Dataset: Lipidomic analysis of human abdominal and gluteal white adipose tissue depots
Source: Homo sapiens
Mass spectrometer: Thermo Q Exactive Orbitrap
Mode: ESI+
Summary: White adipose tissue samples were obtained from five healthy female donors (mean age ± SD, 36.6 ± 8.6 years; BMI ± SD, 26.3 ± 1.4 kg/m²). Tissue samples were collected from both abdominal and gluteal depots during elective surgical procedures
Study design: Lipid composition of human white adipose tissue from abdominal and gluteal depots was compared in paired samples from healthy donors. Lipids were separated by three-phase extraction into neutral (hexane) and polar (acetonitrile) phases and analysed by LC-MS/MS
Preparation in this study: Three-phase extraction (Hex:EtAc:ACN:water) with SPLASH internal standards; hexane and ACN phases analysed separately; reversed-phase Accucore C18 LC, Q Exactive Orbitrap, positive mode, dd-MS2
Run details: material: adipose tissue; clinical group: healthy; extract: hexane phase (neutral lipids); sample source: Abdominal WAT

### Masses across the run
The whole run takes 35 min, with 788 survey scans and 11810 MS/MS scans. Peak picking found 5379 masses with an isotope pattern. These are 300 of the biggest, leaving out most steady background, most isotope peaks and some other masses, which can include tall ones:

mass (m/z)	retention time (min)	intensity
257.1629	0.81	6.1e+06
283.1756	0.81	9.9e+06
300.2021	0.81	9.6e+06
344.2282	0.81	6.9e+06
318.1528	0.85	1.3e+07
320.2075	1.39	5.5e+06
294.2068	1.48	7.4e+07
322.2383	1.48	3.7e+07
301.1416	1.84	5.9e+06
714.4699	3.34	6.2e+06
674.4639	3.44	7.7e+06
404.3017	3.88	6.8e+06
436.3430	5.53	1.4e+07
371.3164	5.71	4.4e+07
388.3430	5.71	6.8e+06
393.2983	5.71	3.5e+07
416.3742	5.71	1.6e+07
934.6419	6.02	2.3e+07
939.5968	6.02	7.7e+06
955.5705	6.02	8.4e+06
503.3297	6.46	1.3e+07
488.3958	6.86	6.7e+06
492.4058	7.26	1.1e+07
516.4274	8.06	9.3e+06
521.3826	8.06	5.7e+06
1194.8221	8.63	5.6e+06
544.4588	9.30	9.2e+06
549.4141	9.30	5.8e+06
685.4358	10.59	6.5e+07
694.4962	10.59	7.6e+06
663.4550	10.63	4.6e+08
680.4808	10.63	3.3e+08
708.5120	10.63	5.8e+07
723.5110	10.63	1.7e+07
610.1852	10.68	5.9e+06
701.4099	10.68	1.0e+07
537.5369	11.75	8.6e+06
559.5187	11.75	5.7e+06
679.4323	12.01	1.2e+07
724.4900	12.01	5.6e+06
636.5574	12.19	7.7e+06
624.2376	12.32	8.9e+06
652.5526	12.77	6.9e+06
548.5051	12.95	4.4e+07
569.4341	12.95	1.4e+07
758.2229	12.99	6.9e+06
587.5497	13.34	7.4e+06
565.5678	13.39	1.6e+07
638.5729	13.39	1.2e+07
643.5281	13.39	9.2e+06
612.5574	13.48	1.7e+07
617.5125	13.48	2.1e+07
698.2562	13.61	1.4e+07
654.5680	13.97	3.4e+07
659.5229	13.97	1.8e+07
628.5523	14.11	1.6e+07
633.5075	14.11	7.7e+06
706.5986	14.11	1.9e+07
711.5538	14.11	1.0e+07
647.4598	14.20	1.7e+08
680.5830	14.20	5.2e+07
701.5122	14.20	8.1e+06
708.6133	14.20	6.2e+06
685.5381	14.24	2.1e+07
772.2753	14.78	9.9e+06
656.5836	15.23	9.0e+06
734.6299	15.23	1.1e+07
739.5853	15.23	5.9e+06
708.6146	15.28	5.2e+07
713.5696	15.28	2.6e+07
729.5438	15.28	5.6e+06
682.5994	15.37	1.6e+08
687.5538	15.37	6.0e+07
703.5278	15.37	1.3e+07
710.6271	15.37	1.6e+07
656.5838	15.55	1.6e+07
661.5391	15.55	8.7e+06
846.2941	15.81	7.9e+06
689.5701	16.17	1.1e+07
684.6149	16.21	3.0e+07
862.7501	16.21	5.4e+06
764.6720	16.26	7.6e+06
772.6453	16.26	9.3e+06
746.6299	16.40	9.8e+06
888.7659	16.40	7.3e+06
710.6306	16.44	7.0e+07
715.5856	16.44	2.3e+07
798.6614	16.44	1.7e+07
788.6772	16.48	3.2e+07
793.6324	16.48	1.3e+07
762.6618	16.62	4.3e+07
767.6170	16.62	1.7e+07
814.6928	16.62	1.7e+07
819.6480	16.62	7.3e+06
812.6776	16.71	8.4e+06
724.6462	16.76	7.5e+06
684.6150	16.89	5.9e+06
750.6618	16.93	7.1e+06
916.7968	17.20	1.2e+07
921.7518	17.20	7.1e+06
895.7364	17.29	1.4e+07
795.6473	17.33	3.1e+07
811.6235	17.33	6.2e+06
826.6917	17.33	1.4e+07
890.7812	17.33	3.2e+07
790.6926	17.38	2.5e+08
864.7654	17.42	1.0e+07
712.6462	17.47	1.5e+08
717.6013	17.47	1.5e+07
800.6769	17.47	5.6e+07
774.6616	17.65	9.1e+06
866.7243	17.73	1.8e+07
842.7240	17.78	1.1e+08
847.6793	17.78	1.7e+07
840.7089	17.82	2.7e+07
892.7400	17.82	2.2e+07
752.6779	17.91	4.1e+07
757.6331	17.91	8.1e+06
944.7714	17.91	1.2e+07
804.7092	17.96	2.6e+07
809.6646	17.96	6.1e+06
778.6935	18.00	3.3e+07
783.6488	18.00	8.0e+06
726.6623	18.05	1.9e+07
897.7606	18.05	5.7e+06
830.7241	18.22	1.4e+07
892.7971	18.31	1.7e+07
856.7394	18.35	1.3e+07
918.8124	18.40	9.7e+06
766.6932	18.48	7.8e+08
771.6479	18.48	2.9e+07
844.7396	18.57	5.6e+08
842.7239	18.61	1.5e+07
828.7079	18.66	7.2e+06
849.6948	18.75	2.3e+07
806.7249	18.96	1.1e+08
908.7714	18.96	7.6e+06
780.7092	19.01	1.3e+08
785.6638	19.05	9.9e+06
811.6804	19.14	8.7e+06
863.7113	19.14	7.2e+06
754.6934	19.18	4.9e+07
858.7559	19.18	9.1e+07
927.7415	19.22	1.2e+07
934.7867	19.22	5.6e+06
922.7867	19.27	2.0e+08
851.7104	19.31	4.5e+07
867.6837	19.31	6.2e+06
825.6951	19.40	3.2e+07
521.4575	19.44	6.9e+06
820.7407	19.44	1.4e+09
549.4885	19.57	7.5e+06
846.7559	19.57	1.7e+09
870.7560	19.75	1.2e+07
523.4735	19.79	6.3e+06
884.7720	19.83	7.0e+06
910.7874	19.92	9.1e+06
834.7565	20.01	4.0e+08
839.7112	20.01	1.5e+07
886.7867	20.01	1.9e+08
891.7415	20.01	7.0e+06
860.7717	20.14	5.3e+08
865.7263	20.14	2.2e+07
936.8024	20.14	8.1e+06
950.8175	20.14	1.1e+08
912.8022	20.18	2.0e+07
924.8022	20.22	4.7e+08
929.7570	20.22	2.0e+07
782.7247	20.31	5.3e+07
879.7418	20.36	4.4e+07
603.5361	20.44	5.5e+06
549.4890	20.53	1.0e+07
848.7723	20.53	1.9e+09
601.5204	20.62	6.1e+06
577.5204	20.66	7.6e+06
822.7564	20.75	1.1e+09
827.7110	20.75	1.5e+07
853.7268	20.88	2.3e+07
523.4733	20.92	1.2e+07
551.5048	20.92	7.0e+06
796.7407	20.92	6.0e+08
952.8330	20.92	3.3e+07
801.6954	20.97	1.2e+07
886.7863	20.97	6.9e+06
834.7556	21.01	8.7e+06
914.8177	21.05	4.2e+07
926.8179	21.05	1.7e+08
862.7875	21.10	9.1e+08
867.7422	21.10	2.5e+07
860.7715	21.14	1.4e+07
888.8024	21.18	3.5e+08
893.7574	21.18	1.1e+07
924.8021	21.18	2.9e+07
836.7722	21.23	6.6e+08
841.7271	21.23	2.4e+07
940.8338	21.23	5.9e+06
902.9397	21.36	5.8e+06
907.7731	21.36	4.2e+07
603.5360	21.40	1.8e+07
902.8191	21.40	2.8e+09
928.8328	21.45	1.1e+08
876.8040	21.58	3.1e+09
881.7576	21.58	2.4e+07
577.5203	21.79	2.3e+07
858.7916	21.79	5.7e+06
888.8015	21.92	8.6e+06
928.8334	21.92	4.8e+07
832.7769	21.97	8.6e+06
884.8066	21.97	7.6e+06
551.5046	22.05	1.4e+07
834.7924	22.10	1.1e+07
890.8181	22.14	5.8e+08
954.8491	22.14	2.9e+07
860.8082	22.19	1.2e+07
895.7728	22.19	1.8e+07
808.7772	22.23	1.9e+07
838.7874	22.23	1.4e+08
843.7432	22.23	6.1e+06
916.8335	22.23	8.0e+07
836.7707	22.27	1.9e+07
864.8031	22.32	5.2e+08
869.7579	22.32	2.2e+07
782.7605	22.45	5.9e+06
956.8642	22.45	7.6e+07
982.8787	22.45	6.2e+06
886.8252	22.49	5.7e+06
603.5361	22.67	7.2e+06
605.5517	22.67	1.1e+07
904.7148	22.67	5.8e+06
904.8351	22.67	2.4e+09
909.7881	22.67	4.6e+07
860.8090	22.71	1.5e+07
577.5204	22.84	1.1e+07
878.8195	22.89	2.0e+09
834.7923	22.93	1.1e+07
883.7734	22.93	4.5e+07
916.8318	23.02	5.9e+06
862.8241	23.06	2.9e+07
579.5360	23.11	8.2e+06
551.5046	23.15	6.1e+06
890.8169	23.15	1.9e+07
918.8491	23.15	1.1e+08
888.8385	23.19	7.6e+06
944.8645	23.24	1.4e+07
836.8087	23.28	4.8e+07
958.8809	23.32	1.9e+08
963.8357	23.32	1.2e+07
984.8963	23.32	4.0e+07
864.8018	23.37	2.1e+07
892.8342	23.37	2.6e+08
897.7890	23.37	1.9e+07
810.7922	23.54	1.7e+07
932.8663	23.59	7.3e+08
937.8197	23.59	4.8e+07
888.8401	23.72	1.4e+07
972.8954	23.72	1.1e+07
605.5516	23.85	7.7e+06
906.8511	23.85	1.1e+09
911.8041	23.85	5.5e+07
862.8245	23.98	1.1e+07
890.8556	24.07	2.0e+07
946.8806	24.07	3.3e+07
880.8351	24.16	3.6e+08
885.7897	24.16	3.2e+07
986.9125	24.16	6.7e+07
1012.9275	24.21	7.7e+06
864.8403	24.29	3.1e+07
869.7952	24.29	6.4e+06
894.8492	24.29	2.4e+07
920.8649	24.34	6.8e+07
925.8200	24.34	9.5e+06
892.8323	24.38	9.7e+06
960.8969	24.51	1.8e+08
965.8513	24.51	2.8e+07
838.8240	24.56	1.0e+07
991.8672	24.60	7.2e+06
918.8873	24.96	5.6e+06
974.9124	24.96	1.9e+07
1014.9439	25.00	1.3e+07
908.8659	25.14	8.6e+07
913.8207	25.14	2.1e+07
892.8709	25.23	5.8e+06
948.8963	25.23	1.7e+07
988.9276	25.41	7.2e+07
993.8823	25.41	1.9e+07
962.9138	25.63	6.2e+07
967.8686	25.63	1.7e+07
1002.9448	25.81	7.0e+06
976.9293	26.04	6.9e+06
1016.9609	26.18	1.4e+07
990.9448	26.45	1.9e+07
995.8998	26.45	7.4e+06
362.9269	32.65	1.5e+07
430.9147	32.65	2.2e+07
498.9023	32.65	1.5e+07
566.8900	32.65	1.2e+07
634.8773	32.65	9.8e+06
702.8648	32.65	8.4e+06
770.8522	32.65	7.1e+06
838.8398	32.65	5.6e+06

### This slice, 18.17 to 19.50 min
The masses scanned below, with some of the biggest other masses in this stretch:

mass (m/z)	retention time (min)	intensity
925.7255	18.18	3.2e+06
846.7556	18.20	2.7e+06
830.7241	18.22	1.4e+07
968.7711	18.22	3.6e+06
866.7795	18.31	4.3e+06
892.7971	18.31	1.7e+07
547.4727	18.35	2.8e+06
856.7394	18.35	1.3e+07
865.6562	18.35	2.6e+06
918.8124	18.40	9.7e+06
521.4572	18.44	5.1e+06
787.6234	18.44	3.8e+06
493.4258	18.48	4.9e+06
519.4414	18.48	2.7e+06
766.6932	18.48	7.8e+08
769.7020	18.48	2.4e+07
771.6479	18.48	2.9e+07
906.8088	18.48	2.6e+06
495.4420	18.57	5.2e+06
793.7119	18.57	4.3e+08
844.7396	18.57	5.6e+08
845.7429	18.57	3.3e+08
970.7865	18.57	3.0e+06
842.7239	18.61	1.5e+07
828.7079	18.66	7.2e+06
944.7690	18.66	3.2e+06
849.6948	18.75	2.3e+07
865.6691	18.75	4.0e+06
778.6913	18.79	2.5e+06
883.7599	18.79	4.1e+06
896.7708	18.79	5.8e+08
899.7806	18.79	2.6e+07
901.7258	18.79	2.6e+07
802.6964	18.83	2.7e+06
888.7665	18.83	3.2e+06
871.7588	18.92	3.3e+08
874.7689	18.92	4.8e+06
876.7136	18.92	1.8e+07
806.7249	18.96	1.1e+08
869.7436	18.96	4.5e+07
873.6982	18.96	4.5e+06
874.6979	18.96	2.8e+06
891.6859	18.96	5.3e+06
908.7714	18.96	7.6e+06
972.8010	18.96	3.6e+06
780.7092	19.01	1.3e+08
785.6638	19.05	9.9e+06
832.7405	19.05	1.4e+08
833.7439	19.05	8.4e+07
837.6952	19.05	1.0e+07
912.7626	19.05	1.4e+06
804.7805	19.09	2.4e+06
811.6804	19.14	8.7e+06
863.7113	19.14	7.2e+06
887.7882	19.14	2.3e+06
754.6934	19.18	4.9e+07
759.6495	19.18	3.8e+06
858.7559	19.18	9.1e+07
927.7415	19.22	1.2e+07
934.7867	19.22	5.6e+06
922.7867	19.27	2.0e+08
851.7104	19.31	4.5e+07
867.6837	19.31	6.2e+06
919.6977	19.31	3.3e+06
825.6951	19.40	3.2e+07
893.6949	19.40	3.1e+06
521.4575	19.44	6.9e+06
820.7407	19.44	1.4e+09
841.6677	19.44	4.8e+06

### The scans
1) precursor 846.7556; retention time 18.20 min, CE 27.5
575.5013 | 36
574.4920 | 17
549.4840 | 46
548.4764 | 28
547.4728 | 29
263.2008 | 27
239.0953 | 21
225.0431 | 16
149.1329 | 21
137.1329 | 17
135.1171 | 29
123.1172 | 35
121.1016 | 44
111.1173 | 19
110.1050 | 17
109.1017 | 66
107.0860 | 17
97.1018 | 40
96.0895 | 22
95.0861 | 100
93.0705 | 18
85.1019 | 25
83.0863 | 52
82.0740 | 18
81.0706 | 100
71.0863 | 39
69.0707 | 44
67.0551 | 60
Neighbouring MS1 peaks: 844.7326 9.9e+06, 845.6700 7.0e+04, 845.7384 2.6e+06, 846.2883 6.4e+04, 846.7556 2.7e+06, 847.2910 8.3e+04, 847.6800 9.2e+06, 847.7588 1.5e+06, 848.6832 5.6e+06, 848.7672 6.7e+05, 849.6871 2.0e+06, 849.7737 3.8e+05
Likely formula C53H96O6 ([M+NH4]+, ion C53H100NO6+). Estimated probability 0.94.

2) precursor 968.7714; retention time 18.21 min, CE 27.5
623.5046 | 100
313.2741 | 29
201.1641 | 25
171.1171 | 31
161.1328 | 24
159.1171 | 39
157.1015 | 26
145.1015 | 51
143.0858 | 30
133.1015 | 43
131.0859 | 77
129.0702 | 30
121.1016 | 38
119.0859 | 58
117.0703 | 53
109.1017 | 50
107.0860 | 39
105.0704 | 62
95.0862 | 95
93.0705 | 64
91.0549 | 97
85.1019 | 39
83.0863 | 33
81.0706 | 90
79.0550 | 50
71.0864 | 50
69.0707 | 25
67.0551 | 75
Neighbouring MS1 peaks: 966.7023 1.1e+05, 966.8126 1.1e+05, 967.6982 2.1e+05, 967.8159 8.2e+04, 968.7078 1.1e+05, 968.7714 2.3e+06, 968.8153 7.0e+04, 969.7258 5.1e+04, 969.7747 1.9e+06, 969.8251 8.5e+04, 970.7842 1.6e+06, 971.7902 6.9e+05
The ion is C63H102NO6+. Estimated probability 1.00. Likely class: Glycerolipids.

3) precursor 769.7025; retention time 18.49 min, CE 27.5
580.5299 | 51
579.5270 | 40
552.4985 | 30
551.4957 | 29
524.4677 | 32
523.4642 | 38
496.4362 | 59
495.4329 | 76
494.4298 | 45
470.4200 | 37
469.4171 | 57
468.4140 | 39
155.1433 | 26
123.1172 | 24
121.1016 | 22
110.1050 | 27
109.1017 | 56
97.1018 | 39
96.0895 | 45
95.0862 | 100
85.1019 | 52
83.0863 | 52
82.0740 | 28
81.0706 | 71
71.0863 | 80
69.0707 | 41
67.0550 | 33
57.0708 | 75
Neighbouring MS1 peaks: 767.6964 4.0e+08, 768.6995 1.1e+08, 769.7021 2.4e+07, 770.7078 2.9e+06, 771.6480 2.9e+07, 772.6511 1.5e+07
The ion is C46H93N2O6+. Another ion of the same compound would help confirm this. Estimated probability 0.95.

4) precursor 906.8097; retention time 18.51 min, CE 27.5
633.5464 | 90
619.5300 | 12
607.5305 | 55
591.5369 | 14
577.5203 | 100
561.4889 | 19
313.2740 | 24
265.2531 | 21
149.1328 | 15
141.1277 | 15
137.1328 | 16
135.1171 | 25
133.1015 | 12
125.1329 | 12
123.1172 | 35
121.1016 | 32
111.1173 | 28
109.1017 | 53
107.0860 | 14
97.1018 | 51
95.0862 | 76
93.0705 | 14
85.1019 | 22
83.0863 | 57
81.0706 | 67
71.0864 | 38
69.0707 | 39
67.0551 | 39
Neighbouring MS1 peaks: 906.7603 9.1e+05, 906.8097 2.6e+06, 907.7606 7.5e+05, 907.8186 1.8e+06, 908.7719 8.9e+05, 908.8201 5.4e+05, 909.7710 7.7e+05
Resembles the [M+NH4]+ spectrum of TG 51:1 (m/z 864.8015); the precursor differs by +C2H2O. That gives C56H104O7 ([M+NH4]+). The link is tentative.

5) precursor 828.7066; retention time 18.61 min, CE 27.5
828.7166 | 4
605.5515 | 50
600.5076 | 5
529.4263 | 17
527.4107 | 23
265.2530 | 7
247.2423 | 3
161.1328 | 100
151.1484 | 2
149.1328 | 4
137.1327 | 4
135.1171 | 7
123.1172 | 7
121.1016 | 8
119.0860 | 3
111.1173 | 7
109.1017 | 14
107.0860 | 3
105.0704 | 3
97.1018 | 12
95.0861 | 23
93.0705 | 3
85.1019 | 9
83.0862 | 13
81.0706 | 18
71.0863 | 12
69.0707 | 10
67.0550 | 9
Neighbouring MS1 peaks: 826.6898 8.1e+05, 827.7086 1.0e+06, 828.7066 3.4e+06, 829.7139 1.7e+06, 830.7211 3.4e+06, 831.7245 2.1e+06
The ion is C50H95NNaO6+. Another ion of the same compound would help confirm this. Estimated probability 0.93.

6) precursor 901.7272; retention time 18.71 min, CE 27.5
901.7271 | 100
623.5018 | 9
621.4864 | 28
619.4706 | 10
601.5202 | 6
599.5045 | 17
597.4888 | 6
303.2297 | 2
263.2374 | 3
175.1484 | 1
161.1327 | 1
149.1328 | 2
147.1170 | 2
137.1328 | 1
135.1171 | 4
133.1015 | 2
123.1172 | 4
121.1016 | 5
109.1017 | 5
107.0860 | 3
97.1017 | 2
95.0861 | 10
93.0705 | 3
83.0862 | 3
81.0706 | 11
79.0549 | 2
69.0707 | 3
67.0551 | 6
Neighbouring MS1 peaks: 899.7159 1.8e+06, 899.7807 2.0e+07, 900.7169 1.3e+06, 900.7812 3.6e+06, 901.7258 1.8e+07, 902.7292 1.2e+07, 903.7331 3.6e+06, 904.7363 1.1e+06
Ion formula probably C57H98NaO6+.

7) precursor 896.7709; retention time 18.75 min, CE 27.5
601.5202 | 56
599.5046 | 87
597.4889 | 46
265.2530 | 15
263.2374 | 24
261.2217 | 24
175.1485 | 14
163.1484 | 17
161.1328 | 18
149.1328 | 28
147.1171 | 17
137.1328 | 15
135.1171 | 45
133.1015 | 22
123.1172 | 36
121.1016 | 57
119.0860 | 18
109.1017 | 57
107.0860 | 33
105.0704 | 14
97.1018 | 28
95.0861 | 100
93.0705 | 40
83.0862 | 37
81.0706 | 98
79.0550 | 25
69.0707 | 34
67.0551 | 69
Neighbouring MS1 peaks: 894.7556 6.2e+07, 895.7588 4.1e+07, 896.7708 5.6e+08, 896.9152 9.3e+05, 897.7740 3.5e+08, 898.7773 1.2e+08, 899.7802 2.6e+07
[M+NH4]+ of TG 54:6, C57H98O6 (rule-based lipid annotation).

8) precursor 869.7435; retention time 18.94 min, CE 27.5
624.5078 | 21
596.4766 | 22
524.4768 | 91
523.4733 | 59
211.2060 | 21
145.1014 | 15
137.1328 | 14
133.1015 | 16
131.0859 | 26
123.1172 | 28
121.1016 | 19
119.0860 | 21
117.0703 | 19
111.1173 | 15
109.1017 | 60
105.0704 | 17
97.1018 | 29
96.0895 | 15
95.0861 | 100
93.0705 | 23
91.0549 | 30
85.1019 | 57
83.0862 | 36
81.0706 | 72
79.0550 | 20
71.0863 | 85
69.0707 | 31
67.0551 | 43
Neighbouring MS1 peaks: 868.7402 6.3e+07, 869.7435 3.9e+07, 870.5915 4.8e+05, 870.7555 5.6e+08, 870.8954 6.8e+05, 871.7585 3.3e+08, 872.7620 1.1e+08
Ion formula probably C55H98NO6+.

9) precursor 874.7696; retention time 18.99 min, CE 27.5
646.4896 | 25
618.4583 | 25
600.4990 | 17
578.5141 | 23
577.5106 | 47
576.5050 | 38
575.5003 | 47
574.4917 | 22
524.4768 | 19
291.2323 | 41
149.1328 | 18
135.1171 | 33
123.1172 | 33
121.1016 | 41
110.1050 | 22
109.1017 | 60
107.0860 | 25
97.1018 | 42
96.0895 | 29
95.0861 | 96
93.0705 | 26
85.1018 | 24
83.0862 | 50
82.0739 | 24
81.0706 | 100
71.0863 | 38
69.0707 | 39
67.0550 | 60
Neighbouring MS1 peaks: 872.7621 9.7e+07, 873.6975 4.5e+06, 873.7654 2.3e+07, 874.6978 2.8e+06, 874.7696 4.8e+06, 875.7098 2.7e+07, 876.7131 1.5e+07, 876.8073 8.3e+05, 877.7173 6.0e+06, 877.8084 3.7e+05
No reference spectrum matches. No confident formula. Fragments with one fitting formula: 109.1017 C8H13+, 95.0861 C7H11+, 83.0862 C6H11+, 81.0706 C6H9+, 67.0550 C5H7+.

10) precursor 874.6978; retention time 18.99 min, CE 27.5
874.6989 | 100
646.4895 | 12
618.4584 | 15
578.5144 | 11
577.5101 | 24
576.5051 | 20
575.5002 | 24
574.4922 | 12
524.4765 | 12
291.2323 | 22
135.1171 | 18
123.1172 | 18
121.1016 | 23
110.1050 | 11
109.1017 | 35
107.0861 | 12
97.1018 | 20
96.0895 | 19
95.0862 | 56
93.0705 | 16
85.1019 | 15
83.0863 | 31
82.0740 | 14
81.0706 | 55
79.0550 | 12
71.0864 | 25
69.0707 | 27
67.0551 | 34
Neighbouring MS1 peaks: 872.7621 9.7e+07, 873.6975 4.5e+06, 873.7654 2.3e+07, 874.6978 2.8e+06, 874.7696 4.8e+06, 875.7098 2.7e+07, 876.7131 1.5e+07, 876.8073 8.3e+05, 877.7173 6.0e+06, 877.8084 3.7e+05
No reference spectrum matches. No confident formula. Fragments with one fitting formula: 109.1017 C8H13+, 95.0862 C7H11+, 83.0863 C6H11+, 81.0706 C6H9+, 67.0551 C5H7+. The spectrum may be mixed.

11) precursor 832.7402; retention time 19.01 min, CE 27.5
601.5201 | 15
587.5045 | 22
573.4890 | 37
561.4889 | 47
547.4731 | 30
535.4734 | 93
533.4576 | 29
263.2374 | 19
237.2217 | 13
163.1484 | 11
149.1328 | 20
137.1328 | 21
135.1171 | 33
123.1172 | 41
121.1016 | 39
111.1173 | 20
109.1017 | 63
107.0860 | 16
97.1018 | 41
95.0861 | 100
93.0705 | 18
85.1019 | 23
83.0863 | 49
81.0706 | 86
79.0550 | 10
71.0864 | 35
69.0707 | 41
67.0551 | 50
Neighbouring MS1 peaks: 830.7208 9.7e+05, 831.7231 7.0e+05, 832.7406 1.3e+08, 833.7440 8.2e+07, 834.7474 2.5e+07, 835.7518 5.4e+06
[M+NH4]+ of TG 49:3, C52H94O6 (rule-based lipid annotation). Only the total of carbons and double bonds is known.

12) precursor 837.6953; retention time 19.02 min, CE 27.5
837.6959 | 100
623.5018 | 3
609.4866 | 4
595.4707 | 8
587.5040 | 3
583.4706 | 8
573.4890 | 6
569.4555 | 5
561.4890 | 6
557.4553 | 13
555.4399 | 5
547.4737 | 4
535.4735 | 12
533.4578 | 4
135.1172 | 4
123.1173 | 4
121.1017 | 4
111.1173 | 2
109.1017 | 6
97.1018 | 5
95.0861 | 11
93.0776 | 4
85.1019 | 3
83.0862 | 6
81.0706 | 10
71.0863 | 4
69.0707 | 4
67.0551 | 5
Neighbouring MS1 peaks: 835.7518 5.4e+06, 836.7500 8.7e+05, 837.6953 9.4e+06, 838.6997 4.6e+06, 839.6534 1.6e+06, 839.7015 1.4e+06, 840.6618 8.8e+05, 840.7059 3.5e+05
Comes out with scan 11, and together they fit one molecule, C52H94O6, as [M+NH4]+ there and [M+Na]+ here. That would make the ion C52H94NaO6+.

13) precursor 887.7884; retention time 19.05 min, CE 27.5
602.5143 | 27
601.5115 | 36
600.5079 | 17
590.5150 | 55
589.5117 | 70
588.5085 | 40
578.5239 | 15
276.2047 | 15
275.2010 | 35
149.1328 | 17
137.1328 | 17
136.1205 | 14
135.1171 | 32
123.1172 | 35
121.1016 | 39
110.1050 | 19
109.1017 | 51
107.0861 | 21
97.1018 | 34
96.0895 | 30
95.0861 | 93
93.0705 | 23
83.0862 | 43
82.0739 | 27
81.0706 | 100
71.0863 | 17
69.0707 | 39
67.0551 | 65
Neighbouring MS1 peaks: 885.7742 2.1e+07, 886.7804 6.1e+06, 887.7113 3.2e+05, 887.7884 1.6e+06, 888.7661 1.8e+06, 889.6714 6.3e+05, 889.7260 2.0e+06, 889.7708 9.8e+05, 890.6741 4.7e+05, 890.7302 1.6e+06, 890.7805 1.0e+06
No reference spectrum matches. No confident formula. Fragments with one fitting formula: 109.1017 C8H13+, 95.0861 C7H11+, 83.0862 C6H11+, 81.0706 C6H9+, 67.0551 C5H7+.

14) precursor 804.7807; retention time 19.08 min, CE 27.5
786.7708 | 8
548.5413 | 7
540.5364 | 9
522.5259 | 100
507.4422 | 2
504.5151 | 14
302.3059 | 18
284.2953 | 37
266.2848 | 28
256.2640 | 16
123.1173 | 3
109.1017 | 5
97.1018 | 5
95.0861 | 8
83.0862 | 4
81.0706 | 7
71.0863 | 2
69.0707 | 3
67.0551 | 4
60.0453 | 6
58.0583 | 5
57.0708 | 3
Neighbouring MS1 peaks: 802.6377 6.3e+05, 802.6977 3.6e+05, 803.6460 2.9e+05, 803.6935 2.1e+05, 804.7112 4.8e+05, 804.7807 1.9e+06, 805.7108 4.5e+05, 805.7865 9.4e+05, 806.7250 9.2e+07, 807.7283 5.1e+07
Ion formula probably C52H102NO4+. A better scan would help confirm this. Estimated probability 0.90.

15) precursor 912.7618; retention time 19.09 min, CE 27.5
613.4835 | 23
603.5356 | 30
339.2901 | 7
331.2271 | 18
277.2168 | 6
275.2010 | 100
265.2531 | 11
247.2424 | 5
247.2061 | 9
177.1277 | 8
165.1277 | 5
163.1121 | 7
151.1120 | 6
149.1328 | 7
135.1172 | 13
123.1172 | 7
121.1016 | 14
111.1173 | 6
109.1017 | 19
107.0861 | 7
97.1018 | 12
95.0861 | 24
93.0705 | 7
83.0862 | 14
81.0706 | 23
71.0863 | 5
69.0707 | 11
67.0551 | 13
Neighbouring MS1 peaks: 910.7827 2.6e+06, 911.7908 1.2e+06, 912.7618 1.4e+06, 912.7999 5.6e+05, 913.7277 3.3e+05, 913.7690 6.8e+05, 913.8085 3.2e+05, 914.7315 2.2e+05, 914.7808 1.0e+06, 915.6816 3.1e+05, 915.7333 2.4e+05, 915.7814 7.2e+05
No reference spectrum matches. No confident formula. Fragments with one fitting formula: 109.1017 C8H13+, 95.0861 C7H11+, 83.0862 C6H11+, 81.0706 C6H9+, 67.0551 C5H7+.

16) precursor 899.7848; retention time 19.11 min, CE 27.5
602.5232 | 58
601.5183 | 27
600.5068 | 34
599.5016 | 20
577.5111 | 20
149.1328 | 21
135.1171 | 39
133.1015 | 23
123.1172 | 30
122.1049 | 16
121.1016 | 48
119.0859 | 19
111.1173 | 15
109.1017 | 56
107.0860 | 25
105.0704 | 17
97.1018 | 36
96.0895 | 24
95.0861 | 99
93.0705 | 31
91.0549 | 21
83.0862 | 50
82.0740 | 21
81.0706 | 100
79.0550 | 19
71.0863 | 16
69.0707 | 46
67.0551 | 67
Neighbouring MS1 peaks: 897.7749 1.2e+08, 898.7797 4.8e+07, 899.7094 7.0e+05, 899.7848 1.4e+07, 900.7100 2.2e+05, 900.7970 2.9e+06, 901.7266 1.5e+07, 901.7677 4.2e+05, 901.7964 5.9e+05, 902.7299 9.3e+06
The ion is C56H103N2O6+. Another ion of the same compound would help confirm this. Estimated probability 0.97.

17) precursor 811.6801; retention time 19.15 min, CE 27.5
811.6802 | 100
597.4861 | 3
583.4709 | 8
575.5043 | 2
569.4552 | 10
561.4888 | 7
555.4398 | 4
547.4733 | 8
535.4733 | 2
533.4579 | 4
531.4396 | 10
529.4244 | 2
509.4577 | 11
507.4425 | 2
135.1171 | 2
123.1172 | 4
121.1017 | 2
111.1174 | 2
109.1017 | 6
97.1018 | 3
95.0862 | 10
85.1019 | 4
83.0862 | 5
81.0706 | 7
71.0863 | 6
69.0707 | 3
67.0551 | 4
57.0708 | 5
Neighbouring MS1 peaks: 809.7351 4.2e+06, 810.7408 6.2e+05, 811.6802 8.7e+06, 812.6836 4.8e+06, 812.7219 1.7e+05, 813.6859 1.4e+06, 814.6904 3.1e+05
Ion formula probably C50H92NaO6+.

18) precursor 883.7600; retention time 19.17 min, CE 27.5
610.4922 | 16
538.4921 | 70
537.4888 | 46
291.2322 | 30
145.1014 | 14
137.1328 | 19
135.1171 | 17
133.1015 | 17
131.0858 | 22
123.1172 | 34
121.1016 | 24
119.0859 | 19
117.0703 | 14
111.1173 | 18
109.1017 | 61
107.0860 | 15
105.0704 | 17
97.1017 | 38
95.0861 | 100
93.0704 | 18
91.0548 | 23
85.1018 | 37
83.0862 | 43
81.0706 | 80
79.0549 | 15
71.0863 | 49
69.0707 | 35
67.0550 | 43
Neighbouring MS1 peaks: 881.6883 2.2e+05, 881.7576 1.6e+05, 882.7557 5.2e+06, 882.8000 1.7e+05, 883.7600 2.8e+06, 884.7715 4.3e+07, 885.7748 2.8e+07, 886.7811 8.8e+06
Ion formula probably C56H100NO6+.

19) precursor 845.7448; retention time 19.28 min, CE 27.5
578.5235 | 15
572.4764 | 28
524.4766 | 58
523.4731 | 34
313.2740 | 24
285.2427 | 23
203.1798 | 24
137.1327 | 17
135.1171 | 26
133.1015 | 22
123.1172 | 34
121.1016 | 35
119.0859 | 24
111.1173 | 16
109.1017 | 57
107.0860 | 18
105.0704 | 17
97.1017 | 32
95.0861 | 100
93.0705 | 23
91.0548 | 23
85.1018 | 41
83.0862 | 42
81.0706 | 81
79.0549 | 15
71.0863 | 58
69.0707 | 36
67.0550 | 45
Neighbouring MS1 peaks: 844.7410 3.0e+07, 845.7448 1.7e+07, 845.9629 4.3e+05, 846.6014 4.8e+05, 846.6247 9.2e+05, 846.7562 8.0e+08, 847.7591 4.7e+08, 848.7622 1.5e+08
Ion formula probably C53H98NO6+.

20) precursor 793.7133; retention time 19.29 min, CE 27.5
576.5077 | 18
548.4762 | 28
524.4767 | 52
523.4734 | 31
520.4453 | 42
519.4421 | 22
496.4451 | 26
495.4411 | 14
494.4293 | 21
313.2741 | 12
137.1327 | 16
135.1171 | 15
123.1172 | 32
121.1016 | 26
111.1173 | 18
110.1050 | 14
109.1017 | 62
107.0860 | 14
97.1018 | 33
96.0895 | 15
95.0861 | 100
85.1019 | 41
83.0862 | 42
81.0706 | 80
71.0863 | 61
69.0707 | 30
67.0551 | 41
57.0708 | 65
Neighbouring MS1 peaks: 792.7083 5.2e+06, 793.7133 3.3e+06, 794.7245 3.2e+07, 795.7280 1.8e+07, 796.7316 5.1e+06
Ion formula probably C49H94NO6+.

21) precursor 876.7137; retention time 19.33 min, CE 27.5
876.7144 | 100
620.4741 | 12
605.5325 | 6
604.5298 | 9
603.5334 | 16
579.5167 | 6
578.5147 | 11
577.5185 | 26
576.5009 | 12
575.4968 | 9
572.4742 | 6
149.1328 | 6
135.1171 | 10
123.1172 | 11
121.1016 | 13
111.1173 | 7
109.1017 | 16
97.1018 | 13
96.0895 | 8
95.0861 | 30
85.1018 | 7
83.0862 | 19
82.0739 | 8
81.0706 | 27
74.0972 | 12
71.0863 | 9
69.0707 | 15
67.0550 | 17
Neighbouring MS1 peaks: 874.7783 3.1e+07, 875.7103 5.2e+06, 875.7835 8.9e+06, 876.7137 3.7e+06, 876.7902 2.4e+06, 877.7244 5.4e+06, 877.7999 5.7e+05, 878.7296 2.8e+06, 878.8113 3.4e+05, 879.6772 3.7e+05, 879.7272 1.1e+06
Ion formula probably C55H96NaO6+.

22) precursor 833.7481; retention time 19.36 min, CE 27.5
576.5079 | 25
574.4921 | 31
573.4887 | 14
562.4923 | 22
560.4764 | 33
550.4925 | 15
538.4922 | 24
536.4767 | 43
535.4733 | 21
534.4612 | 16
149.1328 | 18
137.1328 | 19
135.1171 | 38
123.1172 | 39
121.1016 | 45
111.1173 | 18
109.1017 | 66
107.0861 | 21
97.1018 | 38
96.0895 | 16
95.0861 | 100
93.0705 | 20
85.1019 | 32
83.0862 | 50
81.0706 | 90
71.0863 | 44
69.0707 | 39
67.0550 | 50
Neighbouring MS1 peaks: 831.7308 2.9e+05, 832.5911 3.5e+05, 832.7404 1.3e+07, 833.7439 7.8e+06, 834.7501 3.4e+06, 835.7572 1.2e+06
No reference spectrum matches. No confident formula. Fragments with one fitting formula: 109.1017 C8H13+, 95.0861 C7H11+, 83.0862 C6H11+, 81.0706 C6H9+, 67.0550 C5H7+.

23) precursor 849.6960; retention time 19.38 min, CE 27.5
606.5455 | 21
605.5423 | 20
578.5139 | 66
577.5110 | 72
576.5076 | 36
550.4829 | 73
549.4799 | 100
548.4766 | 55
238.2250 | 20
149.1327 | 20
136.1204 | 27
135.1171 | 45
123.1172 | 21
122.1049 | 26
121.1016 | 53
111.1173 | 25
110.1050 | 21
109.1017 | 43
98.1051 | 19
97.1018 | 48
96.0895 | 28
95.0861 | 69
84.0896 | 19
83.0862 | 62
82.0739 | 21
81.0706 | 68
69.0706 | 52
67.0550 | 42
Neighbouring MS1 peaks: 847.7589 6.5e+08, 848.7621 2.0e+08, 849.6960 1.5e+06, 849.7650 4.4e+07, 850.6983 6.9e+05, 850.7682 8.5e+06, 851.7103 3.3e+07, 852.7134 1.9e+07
The ion is C53H94NaO6+. Another ion of the same compound would help confirm this. The spectrum may be mixed.

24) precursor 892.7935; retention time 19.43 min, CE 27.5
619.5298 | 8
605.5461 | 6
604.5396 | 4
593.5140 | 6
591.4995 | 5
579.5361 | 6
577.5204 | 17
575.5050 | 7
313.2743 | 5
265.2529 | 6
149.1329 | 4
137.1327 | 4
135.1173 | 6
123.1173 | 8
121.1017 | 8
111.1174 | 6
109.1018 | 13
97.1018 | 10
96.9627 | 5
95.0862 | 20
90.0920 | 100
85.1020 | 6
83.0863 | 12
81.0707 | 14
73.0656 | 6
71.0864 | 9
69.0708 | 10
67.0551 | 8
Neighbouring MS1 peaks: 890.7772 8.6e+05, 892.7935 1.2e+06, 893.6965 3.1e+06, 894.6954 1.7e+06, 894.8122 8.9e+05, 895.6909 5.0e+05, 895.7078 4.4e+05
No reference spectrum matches. No confident formula. Fragments with one fitting formula: 109.1018 C8H13+, 95.0862 C7H11+, 90.0920 C4H12NO+, 83.0863 C6H11+, 81.0707 C6H9+.

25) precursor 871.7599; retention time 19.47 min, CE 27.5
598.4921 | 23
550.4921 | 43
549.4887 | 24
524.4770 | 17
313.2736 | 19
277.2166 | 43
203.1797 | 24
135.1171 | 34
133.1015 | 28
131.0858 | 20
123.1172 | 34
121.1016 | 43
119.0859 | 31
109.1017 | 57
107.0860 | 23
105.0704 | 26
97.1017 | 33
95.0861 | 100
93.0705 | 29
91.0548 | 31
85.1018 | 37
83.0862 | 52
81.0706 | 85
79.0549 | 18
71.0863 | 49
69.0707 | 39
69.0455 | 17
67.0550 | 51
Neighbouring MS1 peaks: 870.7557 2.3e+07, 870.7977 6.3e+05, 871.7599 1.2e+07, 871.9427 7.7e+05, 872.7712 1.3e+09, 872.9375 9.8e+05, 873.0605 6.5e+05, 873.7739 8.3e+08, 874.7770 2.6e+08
Ion formula probably C55H100NO6+.

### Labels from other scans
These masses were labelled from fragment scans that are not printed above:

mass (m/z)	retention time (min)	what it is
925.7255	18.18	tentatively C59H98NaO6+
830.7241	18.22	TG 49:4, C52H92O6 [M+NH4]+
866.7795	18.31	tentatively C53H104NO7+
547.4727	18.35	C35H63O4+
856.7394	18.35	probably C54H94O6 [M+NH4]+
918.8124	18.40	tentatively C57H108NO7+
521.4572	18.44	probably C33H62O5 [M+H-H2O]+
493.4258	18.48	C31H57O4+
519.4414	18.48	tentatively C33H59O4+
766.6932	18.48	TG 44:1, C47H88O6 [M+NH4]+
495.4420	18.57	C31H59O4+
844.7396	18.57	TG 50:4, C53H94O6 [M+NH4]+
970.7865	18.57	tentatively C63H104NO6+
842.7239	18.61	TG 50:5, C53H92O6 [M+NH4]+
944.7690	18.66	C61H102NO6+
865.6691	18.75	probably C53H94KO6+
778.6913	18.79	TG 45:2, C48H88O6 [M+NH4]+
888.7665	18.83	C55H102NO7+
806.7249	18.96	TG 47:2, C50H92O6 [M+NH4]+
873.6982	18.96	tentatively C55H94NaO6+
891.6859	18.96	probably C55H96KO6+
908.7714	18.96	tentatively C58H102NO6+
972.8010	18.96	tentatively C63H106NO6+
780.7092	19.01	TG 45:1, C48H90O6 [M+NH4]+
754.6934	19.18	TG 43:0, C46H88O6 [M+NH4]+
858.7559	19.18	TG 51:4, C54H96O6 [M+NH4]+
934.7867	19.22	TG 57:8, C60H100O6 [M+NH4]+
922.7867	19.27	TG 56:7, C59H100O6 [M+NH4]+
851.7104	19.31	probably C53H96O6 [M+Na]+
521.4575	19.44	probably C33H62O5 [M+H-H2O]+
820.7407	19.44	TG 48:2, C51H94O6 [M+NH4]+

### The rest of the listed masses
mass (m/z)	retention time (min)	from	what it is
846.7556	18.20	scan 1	probably C53H96O6 [M+NH4]+
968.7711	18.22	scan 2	C63H102NO6+
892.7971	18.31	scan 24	not assigned
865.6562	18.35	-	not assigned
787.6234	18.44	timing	probably [M+K]+ of the molecule that gives 766.6932 (TG 44:1)
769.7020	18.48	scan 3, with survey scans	probably an isotope peak of 766.6932, and not the ion that its scan alone suggests
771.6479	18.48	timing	probably [M+Na]+ of the molecule that gives 766.6932 (TG 44:1)
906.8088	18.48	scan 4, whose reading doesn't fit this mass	not assigned
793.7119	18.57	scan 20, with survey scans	probably an isotope peak of 792.7089
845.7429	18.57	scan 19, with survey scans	probably an isotope peak of 844.7396
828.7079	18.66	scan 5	probably C50H95NNaO6+
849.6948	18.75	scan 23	probably C53H94NaO6+ (the spectrum may be mixed)
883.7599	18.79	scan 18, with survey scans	probably an isotope peak of 882.7547
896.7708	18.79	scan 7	TG 54:6, C57H98O6 [M+NH4]+
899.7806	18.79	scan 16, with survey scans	probably an isotope peak of 896.7708, and not the ion that its scan alone suggests
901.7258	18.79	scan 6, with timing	probably [M+Na]+ of the molecule that gives 896.7708 (TG 54:6)
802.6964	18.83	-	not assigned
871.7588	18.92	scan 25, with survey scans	probably an isotope peak of 870.7555
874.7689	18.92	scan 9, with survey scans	probably an isotope peak of 870.7555
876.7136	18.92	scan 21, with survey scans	probably an isotope peak of 875.7104
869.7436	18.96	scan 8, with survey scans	probably an isotope peak of 868.7403
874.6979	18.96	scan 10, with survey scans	probably an isotope peak of 873.6982
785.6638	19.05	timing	probably [M+Na]+ of the molecule that gives 780.7092 (TG 45:1)
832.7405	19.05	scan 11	TG 49:3, C52H94O6 [M+NH4]+
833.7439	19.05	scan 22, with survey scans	probably an isotope peak of 832.7405
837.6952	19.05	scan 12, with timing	probably [M+Na]+ of the molecule that gives 832.7405 (TG 49:3)
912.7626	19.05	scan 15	not assigned
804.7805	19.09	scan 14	tentatively C52H102NO4+
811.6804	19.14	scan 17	tentatively C50H92NaO6+
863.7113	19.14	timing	probably [M+Na]+ of the molecule that gives 858.7559 (TG 51:4)
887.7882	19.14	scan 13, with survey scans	probably an isotope peak of 884.7709
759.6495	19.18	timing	probably [M+Na]+ of the molecule that gives 754.6934 (TG 43:0)
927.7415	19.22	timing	probably [M+Na]+ of the molecule that gives 922.7867 (TG 56:7)
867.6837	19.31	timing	probably [M+K]+ of the molecule that gives 851.7104 (C53H96O6)
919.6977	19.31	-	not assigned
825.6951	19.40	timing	probably [M+Na]+ of the molecule that gives 820.7407 (TG 48:2)
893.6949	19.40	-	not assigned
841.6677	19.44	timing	probably [M+K]+ of the molecule that gives 820.7407 (TG 48:2)

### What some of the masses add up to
- At 18.48 min, 3 masses probably come from one molecule, TG 44:1 (C47H88O6): 766.6932 [M+NH4]+, 771.6479 [M+Na]+ and 787.6234 [M+K]+.
- At 18.79 min, 2 masses probably come from one molecule, TG 54:6 (C57H98O6): 896.7708 [M+NH4]+ and 901.7258 [M+Na]+.
- At 19.01 min, 2 masses probably come from one molecule, TG 45:1 (C48H90O6): 780.7092 [M+NH4]+ and 785.6638 [M+Na]+.
- At 19.05 min, 2 masses probably come from one molecule, TG 49:3 (C52H94O6): 832.7405 [M+NH4]+ and 837.6952 [M+Na]+.
- At 19.18 min, 2 masses probably come from one molecule, TG 51:4 (C54H96O6): 858.7559 [M+NH4]+ and 863.7113 [M+Na]+.
- At 19.18 min, 2 masses probably come from one molecule, TG 43:0 (C46H88O6): 754.6934 [M+NH4]+ and 759.6495 [M+Na]+.
- At 19.27 min, 2 masses probably come from one molecule, TG 56:7 (C59H100O6): 922.7867 [M+NH4]+ and 927.7415 [M+Na]+.
- At 19.31 min, 2 masses probably come from one molecule, C53H96O6: 851.7104 [M+Na]+ and 867.6837 [M+K]+.
- At 19.44 min, 3 masses probably come from one molecule, TG 48:2 (C51H94O6): 820.7407 [M+NH4]+, 825.6951 [M+Na]+ and 841.6677 [M+K]+.